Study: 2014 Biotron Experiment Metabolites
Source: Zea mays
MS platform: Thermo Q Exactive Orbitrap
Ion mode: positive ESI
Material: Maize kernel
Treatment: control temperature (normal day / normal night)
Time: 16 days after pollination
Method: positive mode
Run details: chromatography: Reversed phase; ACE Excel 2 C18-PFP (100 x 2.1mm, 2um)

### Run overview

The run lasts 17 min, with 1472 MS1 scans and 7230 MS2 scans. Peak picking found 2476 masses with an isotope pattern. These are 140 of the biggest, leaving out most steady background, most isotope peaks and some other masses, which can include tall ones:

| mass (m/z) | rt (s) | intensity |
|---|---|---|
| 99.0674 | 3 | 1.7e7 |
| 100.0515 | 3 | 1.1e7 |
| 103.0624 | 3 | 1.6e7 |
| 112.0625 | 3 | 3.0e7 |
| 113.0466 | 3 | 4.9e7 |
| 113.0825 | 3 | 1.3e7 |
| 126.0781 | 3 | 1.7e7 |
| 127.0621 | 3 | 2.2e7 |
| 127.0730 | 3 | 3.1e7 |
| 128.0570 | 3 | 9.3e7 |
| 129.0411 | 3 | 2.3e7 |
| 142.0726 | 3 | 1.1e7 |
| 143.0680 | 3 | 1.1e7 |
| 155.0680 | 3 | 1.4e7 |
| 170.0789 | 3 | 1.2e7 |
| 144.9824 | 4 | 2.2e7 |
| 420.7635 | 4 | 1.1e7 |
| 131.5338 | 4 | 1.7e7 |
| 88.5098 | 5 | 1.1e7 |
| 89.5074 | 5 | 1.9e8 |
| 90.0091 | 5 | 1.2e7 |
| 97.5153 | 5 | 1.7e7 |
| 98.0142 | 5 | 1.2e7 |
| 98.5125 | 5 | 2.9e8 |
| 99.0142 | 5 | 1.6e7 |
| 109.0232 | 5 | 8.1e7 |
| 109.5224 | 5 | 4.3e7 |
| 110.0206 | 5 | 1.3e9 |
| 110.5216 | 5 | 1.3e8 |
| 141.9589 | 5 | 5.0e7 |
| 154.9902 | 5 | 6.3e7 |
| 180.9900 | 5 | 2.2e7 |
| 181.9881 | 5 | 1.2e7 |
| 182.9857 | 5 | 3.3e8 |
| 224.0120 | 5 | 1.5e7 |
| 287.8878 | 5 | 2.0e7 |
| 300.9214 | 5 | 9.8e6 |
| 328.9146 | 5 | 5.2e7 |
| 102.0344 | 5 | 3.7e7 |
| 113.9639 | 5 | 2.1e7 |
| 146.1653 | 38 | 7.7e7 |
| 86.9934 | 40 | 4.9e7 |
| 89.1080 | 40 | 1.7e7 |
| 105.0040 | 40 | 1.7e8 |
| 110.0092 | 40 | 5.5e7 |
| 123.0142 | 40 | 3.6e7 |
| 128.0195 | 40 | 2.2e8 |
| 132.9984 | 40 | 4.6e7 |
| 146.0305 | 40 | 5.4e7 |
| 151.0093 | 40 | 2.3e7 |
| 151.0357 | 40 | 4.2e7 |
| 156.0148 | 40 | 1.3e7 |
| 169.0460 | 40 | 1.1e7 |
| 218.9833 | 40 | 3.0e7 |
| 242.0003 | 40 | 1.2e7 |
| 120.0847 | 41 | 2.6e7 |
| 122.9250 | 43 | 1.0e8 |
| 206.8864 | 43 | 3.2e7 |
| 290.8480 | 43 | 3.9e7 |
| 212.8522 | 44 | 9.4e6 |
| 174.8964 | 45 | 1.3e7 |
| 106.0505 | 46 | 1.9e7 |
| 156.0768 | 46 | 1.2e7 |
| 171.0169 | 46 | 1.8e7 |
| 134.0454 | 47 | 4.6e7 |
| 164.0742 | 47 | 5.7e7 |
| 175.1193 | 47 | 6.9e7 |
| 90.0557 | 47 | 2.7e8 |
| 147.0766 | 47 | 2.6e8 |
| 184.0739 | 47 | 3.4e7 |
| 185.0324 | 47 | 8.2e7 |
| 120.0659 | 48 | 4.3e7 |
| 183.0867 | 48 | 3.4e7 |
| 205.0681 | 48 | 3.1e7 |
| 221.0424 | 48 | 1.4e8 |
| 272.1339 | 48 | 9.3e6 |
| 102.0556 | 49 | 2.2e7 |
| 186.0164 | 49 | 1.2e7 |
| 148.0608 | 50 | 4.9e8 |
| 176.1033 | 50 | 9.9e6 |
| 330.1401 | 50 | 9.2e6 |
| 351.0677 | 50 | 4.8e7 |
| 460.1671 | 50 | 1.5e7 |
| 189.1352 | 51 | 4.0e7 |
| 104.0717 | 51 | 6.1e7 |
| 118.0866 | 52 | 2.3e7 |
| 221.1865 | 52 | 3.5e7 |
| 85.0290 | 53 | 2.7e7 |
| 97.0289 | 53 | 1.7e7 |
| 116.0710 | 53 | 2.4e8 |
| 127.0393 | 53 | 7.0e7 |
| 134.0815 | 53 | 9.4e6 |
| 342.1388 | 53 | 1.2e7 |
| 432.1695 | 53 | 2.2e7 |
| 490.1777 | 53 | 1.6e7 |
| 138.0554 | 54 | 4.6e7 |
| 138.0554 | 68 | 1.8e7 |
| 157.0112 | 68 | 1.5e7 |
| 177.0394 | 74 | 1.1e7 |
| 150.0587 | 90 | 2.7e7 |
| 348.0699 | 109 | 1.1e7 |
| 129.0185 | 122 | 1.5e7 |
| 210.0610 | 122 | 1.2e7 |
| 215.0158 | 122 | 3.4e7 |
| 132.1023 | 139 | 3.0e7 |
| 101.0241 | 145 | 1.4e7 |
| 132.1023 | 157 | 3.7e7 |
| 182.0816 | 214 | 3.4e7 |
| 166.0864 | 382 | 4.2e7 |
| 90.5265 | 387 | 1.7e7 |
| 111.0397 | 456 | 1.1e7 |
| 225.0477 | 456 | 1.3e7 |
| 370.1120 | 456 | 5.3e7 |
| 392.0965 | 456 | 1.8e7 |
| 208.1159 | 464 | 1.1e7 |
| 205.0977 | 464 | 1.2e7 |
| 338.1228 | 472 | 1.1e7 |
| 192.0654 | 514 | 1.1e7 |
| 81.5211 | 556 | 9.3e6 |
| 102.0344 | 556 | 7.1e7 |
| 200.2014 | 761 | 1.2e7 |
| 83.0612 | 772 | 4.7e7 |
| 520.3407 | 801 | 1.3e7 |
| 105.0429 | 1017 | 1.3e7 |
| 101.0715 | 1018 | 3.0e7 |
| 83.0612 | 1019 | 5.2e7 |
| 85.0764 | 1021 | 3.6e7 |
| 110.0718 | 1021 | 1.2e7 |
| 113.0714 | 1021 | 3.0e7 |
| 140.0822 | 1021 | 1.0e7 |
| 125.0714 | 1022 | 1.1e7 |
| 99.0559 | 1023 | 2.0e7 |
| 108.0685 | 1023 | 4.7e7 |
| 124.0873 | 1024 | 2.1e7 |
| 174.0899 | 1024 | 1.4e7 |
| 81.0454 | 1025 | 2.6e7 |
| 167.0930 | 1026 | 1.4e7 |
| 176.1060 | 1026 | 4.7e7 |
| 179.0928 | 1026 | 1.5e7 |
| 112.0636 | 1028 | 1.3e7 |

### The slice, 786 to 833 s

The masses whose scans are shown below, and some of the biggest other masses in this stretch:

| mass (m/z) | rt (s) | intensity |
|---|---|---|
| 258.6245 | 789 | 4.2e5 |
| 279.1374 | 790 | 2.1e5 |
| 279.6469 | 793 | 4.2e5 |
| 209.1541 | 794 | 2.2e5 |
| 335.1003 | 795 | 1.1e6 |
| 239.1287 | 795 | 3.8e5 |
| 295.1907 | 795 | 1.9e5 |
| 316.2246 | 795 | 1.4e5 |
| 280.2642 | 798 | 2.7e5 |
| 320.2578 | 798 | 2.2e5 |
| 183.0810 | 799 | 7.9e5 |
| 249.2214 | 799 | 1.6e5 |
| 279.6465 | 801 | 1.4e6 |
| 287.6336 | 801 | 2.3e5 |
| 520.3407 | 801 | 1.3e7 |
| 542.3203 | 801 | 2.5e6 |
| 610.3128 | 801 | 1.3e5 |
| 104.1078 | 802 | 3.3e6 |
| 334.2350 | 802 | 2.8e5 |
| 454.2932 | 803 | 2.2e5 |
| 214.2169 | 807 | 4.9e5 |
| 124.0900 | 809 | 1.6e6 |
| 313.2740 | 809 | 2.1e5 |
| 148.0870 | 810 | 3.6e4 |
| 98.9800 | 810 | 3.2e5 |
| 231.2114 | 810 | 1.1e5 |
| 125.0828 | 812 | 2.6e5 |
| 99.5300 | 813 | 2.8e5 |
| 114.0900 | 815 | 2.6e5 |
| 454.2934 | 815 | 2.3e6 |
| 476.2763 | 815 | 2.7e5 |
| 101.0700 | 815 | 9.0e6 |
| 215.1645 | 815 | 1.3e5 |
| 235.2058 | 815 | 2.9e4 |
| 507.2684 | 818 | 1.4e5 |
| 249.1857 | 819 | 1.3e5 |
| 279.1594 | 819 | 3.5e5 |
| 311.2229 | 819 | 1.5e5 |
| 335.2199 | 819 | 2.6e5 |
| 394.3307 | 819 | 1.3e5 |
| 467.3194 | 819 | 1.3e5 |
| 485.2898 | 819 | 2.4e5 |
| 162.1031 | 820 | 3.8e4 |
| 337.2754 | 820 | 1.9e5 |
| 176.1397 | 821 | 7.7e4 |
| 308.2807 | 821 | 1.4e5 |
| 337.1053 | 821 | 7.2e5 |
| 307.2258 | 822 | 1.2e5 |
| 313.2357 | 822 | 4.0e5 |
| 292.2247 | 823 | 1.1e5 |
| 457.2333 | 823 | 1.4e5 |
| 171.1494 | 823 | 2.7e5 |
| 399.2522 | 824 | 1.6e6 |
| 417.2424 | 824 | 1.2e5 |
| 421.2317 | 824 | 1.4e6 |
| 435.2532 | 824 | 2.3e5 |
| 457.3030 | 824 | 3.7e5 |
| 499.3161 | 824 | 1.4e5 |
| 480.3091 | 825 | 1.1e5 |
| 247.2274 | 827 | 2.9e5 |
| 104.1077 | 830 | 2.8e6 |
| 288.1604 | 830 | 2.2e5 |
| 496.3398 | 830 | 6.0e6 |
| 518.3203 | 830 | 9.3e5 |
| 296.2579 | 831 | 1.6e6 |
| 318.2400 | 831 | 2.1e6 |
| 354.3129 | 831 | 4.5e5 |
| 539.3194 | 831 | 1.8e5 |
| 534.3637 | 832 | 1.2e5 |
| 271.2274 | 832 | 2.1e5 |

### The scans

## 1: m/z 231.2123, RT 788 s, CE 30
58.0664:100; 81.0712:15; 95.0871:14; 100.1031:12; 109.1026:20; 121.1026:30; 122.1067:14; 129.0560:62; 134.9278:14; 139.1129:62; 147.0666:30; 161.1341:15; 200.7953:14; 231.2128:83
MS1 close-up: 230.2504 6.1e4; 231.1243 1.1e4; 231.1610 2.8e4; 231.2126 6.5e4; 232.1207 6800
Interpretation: Small ions: 161.1341 C12H17+, 121.1026 C9H13+, 109.1026 C8H13+, 81.0712 C6H9+. No confident formula. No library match.

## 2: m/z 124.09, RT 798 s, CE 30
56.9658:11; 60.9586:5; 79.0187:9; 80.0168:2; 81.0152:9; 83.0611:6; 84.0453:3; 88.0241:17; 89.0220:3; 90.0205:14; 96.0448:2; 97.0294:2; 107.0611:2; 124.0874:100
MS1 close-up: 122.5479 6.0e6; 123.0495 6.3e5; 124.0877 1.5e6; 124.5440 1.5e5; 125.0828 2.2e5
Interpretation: No confident formula. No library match.

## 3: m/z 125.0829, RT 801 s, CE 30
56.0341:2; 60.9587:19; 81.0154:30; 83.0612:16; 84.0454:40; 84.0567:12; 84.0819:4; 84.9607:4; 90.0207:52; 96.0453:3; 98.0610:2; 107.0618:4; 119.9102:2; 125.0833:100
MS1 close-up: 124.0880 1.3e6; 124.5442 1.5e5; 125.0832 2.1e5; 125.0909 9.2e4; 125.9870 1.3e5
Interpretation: Small ions: 96.0453 C5H6NO+, 84.0819 C5H10N+, 84.0454 C4H6NO+, 83.0612 C4H7N2+. No confident formula. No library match. The spectrum may be mixed.

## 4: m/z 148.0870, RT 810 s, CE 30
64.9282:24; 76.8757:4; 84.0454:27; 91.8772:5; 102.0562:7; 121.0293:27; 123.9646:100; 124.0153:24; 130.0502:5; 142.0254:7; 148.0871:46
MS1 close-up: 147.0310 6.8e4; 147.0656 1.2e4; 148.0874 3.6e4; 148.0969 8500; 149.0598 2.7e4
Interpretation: Small ions: 102.0562 C4H8NO2+. No confident formula. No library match.

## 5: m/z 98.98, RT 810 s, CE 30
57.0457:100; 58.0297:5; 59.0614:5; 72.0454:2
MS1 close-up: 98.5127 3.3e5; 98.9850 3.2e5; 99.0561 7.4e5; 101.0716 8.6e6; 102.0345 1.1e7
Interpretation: No confident formula. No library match.

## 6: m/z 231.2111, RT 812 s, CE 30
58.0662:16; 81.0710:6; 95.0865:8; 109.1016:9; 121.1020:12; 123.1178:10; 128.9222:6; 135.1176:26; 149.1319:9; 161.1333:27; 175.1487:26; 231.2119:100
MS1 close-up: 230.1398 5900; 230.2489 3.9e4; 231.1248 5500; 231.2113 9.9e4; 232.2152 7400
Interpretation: Small ions: 161.1333 C12H17+, 135.1176 C10H15+, 123.1178 C9H15+, 121.1020 C9H13+, 109.1016 C8H13+, 95.0865 C7H11+, 81.0710 C6H9+. No confident formula. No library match.

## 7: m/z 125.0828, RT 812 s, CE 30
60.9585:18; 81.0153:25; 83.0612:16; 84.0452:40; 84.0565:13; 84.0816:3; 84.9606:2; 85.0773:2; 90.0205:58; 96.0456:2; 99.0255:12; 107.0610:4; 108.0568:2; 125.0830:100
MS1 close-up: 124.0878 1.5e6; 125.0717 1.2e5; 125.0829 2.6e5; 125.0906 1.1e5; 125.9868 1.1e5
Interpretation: Small ions: 84.0816 C5H10N+, 84.0452 C4H6NO+, 83.0612 C4H7N2+. No confident formula. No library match. The spectrum may be mixed.

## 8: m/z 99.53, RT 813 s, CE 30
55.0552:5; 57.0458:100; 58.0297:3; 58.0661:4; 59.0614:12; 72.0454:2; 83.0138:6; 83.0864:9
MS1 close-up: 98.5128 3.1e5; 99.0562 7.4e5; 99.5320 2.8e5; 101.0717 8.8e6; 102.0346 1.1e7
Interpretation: No confident formula. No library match. The spectrum may be mixed.

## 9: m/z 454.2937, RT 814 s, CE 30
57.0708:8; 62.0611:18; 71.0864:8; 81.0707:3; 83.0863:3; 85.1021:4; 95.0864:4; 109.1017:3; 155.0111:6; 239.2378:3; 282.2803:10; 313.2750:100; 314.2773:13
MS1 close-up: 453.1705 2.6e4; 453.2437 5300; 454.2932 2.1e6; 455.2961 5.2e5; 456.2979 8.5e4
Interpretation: Lipid: LPE 16:0 (C21H44NO7P, [M+H]+).
Fragment ions:
- 57.0708 C4H9+
- 62.0611 C2H8NO+
- 71.0864 C5H11+
- 85.1021 C6H13+
- 95.0864 C7H11+
- 155.0111 C3H8O5P+
- 282.2803 C18H36NO+
- 313.2750 C19H37O3+

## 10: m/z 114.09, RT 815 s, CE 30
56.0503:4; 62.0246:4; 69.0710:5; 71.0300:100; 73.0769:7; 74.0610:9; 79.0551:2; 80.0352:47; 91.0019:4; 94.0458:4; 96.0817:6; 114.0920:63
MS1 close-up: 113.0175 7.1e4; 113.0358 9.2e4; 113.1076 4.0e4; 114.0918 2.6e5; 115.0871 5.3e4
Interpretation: Small ions: 73.0769 C3H9N2+. No confident formula. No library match.

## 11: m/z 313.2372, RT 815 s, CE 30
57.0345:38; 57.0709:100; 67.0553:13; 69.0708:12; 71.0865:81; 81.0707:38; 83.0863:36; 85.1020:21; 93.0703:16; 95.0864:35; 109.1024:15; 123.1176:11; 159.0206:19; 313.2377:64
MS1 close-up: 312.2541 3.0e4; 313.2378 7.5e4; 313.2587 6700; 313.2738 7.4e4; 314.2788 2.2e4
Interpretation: Small ions: 123.1176 C9H15+, 109.1024 C8H13+, 95.0864 C7H11+, 93.0703 C7H9+, 85.1020 C6H13+, 83.0863 C6H11+, 81.0707 C6H9+, 71.0865 C5H11+, 69.0708 C5H9+, 67.0553 C5H7+, 57.0709 C4H9+, 57.0345 C3H5O+. No confident formula. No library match. The spectrum may be mixed.

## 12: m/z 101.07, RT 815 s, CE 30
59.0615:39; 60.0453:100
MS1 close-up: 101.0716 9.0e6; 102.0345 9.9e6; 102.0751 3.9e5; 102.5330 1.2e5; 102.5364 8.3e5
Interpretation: Small ions: 60.0453 C2H6NO+, 59.0615 C2H7N2+. No confident formula. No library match.

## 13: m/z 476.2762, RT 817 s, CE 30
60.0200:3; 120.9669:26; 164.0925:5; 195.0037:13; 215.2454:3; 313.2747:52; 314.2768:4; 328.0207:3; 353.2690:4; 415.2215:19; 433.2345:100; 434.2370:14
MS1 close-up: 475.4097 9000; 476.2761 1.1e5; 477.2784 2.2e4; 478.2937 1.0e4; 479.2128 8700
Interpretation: Appears at about the same time as scan 9, and the two masses fit one molecule, C21H44NO7P, as [M+H]+ there and [M+Na]+ here. [M+Na]+ of LPE 16:0, C21H44NO7P; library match, given at the level the spectrum supports. (lysophosphatidylethanolamine).
Fragment ions:
- 195.0037 C3H9NaO6P+
- 313.2747 C19H37O3+
- 353.2690 C19H38NaO4+
- 433.2345 C19H39NaO7P+

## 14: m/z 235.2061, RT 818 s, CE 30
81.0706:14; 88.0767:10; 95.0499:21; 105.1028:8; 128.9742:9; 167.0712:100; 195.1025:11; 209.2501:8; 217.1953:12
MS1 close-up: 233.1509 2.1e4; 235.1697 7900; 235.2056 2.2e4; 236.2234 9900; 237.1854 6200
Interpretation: Small ions: 95.0499 C6H7O+, 81.0706 C6H9+. No confident formula. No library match.

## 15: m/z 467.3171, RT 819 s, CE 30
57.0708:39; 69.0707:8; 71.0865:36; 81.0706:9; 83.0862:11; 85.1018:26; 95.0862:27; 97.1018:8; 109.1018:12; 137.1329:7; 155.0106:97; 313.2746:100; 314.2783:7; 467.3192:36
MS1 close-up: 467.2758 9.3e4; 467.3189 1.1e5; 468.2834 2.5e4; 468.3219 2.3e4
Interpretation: Small ions: 137.1329 C10H17+, 109.1018 C8H13+, 97.1018 C7H13+, 95.0862 C7H11+, 85.1018 C6H13+, 83.0862 C6H11+, 81.0706 C6H9+, 71.0865 C5H11+, 69.0707 C5H9+, 57.0708 C4H9+. No confident formula. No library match.

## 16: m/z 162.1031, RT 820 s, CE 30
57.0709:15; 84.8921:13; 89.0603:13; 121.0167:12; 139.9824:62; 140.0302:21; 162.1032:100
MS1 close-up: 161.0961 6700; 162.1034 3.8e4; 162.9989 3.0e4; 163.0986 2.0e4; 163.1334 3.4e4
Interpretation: Small ions: 57.0709 C4H9+. No confident formula. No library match.

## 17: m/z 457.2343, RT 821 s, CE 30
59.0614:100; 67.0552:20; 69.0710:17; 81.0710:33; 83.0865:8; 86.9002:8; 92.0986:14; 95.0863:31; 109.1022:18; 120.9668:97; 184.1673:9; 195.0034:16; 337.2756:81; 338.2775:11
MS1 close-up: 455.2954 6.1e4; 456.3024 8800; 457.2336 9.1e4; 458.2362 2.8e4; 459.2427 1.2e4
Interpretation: Small ions: 109.1022 C8H13+, 95.0863 C7H11+, 83.0865 C6H11+, 81.0710 C6H9+, 69.0710 C5H9+, 67.0552 C5H7+, 59.0614 C2H7N2+. No confident formula. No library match.

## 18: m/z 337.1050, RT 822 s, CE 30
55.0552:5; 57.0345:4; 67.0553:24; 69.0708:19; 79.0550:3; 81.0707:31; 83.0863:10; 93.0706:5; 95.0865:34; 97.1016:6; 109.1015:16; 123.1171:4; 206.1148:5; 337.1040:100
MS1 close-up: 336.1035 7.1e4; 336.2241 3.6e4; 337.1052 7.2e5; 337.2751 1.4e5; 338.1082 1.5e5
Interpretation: Small ions: 123.1171 C9H15+, 109.1015 C8H13+, 97.1016 C7H13+, 95.0865 C7H11+, 93.0706 C7H9+, 83.0863 C6H11+, 81.0707 C6H9+, 79.0550 C6H7+, 69.0708 C5H9+, 67.0553 C5H7+, 57.0345 C3H5O+, 55.0552 C4H7+. No confident formula. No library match.

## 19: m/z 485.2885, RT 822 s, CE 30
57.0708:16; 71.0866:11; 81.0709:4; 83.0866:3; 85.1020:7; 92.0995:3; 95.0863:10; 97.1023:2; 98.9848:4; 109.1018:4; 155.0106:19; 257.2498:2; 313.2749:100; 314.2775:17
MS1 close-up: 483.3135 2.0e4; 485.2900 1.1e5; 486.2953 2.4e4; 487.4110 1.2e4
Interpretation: C22H45O9P, [M+H]+: LPG 16:0 or an isomer (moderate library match). Belongs to lysophosphatidylglycerol.
Fragment ions:
- 109.1018 C8H13+
- 155.0106 C3H8O5P+
- 313.2749 C19H37O3+

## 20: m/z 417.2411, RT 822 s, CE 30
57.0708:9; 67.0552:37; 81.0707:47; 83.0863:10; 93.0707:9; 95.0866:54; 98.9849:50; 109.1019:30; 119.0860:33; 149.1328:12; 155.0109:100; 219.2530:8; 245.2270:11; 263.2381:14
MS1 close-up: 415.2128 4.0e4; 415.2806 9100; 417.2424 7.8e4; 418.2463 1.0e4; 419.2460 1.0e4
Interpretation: Small ions: 149.1328 C11H17+, 119.0860 C9H11+, 109.1019 C8H13+, 95.0866 C7H11+, 93.0707 C7H9+, 83.0863 C6H11+, 81.0707 C6H9+, 67.0552 C5H7+, 57.0708 C4H9+. No confident formula. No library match.

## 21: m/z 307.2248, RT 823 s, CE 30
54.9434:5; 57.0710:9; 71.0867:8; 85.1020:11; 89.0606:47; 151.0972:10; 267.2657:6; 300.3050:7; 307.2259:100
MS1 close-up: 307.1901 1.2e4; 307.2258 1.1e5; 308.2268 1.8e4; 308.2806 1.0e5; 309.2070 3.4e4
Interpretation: Small ions: 89.0606 C4H9O2+, 85.1020 C6H13+, 71.0867 C5H11+, 57.0710 C4H9+. No confident formula. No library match.

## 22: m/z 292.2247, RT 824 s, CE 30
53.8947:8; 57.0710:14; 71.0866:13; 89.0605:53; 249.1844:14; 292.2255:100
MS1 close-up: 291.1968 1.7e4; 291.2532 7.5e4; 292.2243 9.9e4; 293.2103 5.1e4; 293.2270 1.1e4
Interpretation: Small ions: 89.0605 C4H9O2+, 71.0866 C5H11+, 57.0710 C4H9+. No confident formula. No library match.

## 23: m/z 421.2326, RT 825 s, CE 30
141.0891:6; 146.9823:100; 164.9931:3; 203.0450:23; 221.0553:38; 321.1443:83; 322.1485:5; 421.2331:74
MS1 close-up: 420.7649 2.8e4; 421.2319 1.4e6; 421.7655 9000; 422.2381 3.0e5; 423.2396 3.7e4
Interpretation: [M+Na]+, C18H39O7P, C(C)CCOCCOP(=O)(OCCOCCCC)OCCOCCCC, Tri(butoxyethyl)phosphate [level 2].
Fragment ions:
- 141.0891 C6H14NaO2+
- 146.9823 C2H5NaO4P+
- 203.0450 C6H13NaO4P+
- 221.0553 C6H15NaO5P+
- 321.1443 C12H27NaO6P+
- 421.2331 precursor

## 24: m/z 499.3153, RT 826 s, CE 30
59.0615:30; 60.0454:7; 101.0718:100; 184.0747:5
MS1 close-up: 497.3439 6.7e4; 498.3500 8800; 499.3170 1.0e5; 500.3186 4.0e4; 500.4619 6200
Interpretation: Small ions: 101.0718 C4H9N2O+, 60.0454 C2H6NO+, 59.0615 C2H7N2+. No confident formula. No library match.

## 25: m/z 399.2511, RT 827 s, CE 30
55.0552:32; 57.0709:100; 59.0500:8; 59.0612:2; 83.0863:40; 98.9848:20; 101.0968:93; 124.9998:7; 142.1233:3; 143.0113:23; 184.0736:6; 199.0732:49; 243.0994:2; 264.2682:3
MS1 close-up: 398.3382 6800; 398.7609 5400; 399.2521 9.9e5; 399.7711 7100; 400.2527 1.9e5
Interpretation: Comes out with scan 23, and the two masses fit one molecule, C18H39O7P, as [M+Na]+ there and [M+H]+ here. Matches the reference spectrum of Tri(butoxyethyl)phosphate. Formula C18H39O7P, ion [M+H]+, structure CCCCOCCOP(=O)(OCCOCCCC)OCCOCCCC.
Fragment ions:
- 55.0552 C4H7+
- 57.0709 C4H9+ (piece *CCCC)
- 59.0500 C3H7O+
- 83.0863 C6H11+
- 98.9848 H4O4P+
- 101.0968 C6H13O+ (piece *CCOCCCC)
- 124.9998 C2H6O4P+
- 143.0113 C2H8O5P+
- 199.0732 C6H16O5P+
- 243.0994 C8H20O6P+

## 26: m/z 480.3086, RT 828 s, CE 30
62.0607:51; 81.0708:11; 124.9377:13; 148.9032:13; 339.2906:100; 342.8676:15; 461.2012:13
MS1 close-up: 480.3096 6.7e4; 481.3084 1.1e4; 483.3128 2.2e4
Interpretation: [M+H]+ of LPE 18:1, C23H46NO7P (rule-based lipid annotation).
Fragment ions:
- 62.0607 C2H8NO+
- 81.0708 C6H9+
- 339.2906 C21H39O3+

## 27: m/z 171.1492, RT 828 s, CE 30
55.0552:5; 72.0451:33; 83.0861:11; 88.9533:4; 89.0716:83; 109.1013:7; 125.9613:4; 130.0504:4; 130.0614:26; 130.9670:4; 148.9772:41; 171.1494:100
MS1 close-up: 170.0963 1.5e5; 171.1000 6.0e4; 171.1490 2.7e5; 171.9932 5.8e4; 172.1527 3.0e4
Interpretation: Small ions: 109.1013 C8H13+, 89.0716 C3H9N2O+, 83.0861 C6H11+, 72.0451 C3H6NO+, 55.0552 C4H7+. No confident formula. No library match.

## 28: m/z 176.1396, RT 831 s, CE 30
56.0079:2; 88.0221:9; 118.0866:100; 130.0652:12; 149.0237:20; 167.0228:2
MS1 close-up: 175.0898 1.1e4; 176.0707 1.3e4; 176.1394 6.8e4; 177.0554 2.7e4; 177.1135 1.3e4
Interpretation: Small ions: 118.0866 C5H12NO2+. No confident formula. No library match.

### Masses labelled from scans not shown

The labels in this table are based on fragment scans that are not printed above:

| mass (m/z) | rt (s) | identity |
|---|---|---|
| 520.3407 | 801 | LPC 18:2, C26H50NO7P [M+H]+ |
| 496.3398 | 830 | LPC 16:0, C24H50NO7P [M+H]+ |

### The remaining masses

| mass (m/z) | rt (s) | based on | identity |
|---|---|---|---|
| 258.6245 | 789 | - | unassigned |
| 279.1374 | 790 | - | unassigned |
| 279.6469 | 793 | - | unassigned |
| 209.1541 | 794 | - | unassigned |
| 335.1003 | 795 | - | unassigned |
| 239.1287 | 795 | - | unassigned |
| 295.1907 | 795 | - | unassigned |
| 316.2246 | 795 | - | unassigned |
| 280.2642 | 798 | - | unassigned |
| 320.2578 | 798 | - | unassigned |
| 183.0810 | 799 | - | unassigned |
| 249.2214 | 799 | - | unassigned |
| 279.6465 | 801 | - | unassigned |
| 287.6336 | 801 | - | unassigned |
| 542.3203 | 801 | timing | probably [M+Na]+ of the molecule that gives 520.3407 (LPC 18:2) |
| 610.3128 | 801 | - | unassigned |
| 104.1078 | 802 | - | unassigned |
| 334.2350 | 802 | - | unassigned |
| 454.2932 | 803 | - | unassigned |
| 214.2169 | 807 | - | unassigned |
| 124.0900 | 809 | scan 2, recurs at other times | unassigned (perhaps background, or a peak's tail) |
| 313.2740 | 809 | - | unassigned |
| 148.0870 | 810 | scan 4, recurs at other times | unassigned (perhaps background, or a peak's tail) |
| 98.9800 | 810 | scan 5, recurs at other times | unassigned (perhaps background, or a peak's tail) |
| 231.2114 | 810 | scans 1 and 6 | unassigned |
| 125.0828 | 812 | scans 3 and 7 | unassigned |
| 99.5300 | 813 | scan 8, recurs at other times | unassigned (perhaps background, or a peak's tail) |
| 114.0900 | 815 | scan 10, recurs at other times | unassigned (perhaps background, or a peak's tail) |
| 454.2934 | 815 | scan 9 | LPE 16:0, C21H44NO7P [M+H]+ |
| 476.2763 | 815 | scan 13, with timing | probably [M+Na]+ of the molecule that gives 454.2934 (LPE 16:0) |
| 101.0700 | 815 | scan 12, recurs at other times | unassigned (perhaps background, or a peak's tail) |
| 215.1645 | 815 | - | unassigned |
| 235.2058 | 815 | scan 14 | unassigned |
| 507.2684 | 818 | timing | probably [M+Na]+ of the molecule that gives 485.2898 (tentatively LPG 16:0 or an isomer) |
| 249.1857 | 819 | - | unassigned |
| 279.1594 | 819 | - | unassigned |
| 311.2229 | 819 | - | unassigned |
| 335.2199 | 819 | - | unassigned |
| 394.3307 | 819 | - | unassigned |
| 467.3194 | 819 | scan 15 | unassigned |
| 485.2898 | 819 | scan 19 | tentatively LPG 16:0 or an isomer, C22H45O9P [M+H]+ |
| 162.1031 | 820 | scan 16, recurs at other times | unassigned (perhaps background, or a peak's tail) |
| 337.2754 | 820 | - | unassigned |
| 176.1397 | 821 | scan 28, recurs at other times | unassigned (perhaps background, or a peak's tail) |
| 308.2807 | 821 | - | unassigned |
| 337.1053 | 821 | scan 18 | unassigned |
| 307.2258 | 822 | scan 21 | unassigned |
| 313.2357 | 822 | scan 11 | unassigned |
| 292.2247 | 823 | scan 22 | unassigned |
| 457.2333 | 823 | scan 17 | unassigned |
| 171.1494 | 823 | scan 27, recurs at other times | unassigned (perhaps background, or a peak's tail) |
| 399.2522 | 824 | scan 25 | putatively Tri(butoxyethyl)phosphate, C18H39O7P [M+H]+, usually a lab contaminant |
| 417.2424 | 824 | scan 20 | unassigned |
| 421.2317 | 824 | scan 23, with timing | probably [M+Na]+ of the molecule that gives 399.2522 (putatively Tri(butoxyethyl)phosphate), usually a lab contaminant |
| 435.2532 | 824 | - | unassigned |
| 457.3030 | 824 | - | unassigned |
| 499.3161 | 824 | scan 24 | unassigned |
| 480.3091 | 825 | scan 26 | LPE 18:1, C23H46NO7P [M+H]+ |
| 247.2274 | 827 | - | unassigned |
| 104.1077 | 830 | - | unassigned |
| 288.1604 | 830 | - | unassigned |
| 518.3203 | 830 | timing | probably [M+Na]+ of the molecule that gives 496.3398 (LPC 16:0) |
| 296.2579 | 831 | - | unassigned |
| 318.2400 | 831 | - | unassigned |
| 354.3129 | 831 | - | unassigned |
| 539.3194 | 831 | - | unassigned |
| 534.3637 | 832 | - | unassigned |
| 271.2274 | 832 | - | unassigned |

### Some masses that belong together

- At 801 s, 2 masses probably come from one molecule, LPC 18:2 (C26H50NO7P): 520.3407 [M+H]+ and 542.3203 [M+Na]+.
- At 815 s, 2 masses probably come from one molecule, LPE 16:0 (C21H44NO7P): 454.2934 [M+H]+ and 476.2763 [M+Na]+.
- At 819 s, 2 masses probably come from one molecule, tentatively LPG 16:0 or an isomer (C22H45O9P): 485.2898 [M+H]+ and 507.2684 [M+Na]+.
- At 824 s, 2 masses probably come from one molecule, putatively Tri(butoxyethyl)phosphate (C18H39O7P), usually a lab contaminant: 399.2522 [M+H]+ and 421.2317 [M+Na]+.
- At 830 s, 2 masses probably come from one molecule, LPC 16:0 (C24H50NO7P): 496.3398 [M+H]+ and 518.3203 [M+Na]+.